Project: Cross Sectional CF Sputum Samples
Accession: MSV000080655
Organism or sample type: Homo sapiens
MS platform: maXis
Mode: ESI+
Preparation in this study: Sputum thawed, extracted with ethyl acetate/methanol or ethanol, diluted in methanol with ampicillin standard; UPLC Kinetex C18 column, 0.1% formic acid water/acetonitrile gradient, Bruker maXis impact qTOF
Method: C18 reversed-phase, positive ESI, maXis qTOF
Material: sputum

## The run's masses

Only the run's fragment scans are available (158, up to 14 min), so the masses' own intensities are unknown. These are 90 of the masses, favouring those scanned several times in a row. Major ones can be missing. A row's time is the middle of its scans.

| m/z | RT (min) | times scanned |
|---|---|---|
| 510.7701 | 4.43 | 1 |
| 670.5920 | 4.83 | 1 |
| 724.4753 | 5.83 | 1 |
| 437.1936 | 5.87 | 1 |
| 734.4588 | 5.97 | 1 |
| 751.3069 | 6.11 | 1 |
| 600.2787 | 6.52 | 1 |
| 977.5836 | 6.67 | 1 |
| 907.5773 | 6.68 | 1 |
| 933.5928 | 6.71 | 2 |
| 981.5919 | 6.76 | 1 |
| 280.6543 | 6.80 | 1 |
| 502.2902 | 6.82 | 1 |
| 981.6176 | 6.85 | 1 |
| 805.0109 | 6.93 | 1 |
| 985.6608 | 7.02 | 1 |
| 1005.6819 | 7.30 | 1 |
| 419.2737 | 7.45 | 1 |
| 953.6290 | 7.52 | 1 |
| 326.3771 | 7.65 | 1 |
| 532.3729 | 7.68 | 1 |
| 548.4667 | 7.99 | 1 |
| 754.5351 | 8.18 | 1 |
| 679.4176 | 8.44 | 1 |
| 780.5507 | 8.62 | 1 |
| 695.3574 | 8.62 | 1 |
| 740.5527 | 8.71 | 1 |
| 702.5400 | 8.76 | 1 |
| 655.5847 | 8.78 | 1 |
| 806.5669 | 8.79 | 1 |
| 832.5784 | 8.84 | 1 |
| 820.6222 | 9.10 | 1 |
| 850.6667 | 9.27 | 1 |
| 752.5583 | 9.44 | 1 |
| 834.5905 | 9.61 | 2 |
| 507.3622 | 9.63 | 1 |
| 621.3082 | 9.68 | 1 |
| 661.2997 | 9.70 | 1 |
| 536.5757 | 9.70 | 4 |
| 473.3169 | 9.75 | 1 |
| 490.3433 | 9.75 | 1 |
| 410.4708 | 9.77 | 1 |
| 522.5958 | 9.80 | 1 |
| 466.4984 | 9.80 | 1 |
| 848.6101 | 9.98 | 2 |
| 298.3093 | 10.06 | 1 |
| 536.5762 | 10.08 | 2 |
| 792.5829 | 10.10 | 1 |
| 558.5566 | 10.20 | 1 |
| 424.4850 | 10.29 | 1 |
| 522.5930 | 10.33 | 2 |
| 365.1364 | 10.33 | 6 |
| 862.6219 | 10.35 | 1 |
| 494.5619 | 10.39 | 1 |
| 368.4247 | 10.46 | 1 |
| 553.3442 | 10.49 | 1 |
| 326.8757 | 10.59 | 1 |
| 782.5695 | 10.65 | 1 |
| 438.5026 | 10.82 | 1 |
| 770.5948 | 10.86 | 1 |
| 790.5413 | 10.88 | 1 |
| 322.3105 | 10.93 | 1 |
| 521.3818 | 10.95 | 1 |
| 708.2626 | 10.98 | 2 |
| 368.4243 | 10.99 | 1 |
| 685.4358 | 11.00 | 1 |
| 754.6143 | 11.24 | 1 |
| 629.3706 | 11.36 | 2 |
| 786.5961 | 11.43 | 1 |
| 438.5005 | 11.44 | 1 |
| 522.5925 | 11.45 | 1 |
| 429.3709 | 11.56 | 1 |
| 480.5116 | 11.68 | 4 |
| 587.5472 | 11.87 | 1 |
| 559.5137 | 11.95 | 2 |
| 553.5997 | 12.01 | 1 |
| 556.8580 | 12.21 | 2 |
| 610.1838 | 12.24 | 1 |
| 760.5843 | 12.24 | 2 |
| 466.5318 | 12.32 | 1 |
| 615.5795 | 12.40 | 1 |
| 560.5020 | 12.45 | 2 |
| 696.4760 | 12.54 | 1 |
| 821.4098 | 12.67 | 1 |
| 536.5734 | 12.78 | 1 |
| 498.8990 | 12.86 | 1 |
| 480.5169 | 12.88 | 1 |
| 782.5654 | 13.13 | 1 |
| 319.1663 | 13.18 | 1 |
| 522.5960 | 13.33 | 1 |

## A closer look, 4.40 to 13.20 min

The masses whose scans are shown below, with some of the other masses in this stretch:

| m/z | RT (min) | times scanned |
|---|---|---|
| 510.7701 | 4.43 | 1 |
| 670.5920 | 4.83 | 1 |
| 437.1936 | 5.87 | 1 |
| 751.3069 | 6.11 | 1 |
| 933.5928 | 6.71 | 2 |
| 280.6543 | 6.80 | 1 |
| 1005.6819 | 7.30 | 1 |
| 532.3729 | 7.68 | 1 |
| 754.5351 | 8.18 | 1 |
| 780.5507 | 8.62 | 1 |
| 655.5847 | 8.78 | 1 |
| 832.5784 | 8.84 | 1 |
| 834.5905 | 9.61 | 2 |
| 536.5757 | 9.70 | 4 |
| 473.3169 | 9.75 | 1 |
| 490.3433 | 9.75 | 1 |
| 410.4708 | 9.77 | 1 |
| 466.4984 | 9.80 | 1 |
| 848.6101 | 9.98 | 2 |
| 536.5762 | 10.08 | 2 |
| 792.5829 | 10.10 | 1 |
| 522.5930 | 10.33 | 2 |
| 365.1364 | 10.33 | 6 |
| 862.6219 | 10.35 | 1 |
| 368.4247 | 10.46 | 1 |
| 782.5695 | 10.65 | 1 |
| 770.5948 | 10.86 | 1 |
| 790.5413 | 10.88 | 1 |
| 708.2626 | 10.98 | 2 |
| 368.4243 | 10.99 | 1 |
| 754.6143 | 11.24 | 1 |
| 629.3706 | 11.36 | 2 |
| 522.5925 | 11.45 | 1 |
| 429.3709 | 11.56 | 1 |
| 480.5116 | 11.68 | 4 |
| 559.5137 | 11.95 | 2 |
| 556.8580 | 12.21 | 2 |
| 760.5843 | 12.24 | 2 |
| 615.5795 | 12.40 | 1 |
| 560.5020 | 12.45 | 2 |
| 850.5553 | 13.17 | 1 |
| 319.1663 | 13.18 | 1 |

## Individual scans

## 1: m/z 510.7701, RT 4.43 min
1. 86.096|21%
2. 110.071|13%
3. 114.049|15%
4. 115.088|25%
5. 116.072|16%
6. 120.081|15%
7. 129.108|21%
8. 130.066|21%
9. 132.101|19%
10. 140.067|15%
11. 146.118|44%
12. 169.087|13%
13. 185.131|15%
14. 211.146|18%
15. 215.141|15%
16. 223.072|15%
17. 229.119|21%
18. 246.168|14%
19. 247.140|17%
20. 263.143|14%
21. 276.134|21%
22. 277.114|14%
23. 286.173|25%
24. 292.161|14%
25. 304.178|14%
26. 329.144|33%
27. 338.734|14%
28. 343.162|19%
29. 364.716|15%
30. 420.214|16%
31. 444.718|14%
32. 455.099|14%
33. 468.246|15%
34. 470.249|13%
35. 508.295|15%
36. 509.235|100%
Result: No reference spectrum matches. Formula: undetermined. Small ions: 146.118 C7H16NO2+, 130.066 C9H8N+, 120.081 C8H10N+, 86.096 C5H12N+.

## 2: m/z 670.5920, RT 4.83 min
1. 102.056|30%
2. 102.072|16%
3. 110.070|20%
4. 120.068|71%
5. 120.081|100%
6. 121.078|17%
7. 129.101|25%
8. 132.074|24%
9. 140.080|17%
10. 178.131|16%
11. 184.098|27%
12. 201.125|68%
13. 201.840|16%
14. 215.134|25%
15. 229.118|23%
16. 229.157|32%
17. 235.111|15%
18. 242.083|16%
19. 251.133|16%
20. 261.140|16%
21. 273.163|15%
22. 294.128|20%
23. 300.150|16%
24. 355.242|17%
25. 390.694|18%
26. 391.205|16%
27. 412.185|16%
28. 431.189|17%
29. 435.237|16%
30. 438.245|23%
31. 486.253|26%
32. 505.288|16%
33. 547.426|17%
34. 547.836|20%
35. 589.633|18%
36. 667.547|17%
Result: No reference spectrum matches. Formula: undetermined. Small ions: 120.081 C8H10N+.

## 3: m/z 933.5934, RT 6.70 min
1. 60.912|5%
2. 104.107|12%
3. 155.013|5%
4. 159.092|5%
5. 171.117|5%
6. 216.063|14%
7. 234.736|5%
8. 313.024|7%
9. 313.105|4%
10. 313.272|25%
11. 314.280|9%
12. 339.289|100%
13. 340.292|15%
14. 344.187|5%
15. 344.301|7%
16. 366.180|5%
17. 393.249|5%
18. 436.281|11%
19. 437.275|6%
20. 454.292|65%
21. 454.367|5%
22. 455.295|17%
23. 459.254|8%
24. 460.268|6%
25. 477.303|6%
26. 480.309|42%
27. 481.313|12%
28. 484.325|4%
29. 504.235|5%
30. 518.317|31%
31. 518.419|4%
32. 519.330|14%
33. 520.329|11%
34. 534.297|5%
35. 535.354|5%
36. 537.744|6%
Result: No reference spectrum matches. Formula: undetermined. Small ions: 171.117 C13H15+, 104.107 C5H14NO+.

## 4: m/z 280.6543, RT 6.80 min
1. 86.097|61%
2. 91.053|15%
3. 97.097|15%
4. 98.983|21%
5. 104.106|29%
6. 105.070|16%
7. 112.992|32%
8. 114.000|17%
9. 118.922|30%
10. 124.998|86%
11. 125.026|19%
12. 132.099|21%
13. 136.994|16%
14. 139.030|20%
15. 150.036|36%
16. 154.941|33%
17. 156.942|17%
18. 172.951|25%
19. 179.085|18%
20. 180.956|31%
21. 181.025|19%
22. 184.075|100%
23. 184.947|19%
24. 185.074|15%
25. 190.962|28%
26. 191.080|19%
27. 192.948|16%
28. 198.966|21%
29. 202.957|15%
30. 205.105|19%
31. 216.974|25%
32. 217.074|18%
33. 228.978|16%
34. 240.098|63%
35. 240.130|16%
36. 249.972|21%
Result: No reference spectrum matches. Formula: undetermined.

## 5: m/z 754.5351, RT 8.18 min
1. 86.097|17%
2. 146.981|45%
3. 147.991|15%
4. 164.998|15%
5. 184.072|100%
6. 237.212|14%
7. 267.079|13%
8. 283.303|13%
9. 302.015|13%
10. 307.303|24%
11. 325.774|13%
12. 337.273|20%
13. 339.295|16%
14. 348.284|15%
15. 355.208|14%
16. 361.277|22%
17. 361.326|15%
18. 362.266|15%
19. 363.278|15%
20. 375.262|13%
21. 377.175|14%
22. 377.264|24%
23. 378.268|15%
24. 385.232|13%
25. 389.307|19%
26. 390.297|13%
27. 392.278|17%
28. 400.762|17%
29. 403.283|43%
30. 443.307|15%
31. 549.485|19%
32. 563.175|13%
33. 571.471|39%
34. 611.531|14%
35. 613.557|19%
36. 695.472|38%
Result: Probably PC 34:3;O, C42H78NO9P, as [M+H-H2O]+.

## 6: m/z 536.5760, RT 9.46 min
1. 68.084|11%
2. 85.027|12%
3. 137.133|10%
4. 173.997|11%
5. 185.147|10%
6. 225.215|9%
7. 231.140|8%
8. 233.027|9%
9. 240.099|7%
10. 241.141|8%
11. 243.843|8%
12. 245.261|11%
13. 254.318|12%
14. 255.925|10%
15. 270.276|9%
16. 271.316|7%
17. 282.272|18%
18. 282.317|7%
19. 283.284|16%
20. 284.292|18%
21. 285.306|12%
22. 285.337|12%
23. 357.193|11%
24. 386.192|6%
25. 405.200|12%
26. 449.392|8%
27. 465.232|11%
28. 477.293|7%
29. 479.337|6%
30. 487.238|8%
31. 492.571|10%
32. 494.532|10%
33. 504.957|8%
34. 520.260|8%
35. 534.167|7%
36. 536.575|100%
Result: Ion formula probably C36H74NO+. Much of the strong signal is not assigned to this ion.

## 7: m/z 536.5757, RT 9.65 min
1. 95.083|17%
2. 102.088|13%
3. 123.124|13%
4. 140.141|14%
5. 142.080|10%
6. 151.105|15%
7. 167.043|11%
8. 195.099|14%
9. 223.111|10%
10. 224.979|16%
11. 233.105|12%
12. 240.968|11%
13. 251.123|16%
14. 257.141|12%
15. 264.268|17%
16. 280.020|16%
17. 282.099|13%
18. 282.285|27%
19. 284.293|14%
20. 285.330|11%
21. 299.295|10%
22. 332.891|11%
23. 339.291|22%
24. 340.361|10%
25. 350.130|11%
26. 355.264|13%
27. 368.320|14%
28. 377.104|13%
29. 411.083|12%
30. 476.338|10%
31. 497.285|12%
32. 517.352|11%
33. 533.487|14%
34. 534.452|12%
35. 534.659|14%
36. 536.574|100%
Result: Ion formula probably C36H74NO+. A better scan would help confirm this. Much of the strong signal is not assigned to this ion.

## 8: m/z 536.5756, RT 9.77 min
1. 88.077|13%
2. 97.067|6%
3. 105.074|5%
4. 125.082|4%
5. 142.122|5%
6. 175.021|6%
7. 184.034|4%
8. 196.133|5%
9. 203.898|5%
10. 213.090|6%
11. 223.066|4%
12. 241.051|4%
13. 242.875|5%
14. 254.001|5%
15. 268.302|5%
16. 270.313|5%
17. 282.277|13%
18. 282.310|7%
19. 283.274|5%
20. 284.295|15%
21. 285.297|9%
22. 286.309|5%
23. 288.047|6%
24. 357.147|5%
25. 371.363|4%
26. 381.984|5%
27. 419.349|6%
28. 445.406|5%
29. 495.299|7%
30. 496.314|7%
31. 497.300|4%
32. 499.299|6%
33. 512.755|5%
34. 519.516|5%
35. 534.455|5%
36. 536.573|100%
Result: Ion formula probably C36H74NO+.

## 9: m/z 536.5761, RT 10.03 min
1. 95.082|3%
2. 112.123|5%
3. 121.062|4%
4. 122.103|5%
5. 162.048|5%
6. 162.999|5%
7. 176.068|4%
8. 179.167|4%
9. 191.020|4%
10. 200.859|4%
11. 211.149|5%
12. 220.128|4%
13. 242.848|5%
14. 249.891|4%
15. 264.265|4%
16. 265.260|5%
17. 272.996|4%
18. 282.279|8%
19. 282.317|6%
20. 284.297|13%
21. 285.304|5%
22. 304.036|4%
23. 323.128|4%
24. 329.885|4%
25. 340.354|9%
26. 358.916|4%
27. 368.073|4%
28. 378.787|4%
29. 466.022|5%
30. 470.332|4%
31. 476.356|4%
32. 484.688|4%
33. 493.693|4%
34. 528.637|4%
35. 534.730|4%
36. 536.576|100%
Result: Ion formula probably C36H74NO+.

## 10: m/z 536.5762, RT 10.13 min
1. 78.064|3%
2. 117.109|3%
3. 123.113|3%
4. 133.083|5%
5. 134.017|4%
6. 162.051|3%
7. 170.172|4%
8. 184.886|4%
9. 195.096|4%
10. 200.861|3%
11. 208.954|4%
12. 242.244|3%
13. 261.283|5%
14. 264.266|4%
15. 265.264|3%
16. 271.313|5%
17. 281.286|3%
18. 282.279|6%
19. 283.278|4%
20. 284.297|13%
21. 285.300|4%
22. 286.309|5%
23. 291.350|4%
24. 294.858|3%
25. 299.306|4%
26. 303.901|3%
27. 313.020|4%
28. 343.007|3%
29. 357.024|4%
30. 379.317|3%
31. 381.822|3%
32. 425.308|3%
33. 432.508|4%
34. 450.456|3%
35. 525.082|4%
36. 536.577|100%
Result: Ion formula probably C36H74NO+.

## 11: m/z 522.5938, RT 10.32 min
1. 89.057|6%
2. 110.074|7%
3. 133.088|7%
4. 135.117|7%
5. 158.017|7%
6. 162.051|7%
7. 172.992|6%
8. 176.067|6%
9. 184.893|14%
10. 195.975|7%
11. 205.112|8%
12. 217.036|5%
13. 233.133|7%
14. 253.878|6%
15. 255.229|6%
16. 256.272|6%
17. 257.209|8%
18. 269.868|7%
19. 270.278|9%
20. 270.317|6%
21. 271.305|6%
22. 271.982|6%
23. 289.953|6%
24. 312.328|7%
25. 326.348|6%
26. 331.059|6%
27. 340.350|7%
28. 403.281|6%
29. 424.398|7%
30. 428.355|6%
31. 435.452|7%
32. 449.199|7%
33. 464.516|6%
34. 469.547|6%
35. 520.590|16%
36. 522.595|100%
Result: Ion formula probably C36H76N+. A better scan would help confirm this.

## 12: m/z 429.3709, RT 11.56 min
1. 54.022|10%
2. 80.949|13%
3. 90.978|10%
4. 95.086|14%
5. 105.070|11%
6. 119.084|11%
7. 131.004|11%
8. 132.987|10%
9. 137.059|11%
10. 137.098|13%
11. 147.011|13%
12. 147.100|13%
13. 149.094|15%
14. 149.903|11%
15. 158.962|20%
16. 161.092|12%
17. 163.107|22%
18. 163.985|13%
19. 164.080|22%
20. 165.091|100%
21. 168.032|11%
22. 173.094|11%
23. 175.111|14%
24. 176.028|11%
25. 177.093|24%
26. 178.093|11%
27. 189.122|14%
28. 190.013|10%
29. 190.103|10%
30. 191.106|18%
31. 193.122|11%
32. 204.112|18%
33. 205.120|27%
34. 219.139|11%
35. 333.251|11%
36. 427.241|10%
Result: Composition C29H49O2+; not identified further. Much of the strong signal is not assigned to this ion.

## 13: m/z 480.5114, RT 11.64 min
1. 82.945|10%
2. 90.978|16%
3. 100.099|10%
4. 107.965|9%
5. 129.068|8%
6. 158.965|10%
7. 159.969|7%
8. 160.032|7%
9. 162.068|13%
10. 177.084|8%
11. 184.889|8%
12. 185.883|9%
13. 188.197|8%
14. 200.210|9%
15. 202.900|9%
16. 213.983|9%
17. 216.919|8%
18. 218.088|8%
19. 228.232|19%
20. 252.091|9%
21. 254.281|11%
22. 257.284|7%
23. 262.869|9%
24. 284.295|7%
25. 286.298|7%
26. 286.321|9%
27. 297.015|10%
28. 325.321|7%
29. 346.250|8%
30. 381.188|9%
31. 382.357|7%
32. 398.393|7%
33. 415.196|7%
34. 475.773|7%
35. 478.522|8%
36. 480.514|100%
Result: Ion formula probably C32H66NO+. A better scan would help confirm this.

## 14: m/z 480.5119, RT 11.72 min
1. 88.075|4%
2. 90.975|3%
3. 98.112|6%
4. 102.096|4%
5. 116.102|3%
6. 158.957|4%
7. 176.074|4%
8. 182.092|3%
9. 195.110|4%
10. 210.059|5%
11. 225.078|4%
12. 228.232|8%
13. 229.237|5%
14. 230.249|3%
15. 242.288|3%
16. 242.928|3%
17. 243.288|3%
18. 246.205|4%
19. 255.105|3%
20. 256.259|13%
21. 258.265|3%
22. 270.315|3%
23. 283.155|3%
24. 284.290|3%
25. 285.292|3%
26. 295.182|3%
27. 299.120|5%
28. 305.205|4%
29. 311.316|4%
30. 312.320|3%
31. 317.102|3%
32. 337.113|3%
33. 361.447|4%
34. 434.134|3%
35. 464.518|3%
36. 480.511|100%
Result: Ion formula probably C32H66NO+. A better scan would help confirm this.

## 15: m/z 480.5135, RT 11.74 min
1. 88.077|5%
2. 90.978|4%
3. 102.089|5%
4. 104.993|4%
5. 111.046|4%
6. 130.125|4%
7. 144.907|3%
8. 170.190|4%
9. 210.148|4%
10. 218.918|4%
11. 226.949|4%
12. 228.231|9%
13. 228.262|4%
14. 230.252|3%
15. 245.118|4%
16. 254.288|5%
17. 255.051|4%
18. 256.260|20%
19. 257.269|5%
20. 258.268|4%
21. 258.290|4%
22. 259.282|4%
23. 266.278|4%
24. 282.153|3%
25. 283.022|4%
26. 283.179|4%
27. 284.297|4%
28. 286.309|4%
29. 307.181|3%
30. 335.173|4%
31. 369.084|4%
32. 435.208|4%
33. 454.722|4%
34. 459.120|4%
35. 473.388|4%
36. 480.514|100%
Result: Ion formula probably C32H66NO+.

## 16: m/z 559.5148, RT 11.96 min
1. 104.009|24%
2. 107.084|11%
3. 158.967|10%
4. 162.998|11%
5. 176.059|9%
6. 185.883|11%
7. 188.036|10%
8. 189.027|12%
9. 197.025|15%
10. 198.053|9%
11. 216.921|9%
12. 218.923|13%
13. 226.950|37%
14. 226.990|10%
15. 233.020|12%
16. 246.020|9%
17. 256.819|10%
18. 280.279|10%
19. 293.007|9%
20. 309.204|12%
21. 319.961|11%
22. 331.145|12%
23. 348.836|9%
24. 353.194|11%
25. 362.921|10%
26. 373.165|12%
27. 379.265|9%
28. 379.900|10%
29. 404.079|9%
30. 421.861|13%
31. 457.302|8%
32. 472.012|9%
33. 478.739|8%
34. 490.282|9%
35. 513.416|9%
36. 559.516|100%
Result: Ion formula probably C34H68N2NaO2+. This ion alone may not settle the call. Much of the strong signal is not assigned to this ion.

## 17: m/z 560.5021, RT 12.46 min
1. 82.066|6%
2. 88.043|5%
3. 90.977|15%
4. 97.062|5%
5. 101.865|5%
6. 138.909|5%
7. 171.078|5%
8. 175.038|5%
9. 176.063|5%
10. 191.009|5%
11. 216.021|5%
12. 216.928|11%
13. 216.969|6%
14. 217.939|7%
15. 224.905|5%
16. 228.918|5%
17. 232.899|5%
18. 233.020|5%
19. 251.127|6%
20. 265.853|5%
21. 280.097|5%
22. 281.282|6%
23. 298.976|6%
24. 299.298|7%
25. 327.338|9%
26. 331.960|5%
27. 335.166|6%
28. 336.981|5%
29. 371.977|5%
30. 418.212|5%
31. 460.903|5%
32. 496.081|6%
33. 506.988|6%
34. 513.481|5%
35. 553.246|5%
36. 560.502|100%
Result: Composition C34H67NNaO3+; not identified further. This ion alone may not settle the call.

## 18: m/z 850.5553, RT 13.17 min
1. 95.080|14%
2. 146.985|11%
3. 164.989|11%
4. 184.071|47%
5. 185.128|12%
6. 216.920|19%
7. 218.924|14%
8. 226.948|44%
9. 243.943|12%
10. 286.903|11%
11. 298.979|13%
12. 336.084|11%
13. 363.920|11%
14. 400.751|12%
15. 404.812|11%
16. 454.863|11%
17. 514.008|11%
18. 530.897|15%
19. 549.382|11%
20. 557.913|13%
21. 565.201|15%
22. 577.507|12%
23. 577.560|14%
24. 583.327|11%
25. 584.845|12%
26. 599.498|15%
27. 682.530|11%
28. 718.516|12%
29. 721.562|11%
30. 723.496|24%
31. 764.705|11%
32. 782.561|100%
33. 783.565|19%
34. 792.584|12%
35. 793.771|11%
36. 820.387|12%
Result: Ion formula probably C45H82NNaO10P+. This ion alone may not settle the call.

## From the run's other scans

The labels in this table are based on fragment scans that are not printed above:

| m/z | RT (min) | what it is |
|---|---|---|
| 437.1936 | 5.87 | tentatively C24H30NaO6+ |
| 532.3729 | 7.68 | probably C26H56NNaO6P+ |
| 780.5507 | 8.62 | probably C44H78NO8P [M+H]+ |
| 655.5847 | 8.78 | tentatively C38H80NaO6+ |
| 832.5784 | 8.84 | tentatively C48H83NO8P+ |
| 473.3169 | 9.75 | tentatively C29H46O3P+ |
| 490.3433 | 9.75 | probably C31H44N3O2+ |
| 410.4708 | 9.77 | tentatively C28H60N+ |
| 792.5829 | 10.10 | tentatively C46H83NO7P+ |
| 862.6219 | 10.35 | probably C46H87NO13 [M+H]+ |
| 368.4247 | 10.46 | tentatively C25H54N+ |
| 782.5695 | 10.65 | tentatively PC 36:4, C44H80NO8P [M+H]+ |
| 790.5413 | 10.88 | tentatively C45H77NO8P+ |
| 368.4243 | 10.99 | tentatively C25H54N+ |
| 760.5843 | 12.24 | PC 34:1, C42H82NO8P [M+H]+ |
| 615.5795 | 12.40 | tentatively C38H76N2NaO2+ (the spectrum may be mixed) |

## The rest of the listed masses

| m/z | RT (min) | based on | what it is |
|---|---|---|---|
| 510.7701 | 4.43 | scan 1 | unlabelled |
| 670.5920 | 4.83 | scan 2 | unlabelled |
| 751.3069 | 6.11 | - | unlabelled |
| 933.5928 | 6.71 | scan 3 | unlabelled |
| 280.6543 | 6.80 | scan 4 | unlabelled |
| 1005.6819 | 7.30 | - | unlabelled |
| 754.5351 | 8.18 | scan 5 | likely PC 34:3;O, C42H78NO9P [M+H-H2O]+ |
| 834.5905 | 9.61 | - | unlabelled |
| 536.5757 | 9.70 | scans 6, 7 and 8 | tentatively C36H74NO+ (the spectrum may be mixed) |
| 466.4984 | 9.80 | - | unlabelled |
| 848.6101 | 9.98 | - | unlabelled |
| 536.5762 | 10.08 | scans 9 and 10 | tentatively C36H74NO+ |
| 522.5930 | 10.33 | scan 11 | tentatively C36H76N+ |
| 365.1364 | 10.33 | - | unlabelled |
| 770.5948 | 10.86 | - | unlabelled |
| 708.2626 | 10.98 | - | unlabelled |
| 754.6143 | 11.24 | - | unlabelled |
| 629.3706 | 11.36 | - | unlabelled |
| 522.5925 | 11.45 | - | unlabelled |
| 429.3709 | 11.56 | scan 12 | probably C29H49O2+ (the spectrum may be mixed) |
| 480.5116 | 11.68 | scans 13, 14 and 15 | tentatively C32H66NO+ |
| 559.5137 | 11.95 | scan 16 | tentatively C34H68N2NaO2+ (the spectrum may be mixed) |
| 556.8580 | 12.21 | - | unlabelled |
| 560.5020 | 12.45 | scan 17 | probably C34H67NNaO3+ |
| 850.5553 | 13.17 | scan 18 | tentatively C45H82NNaO10P+ |
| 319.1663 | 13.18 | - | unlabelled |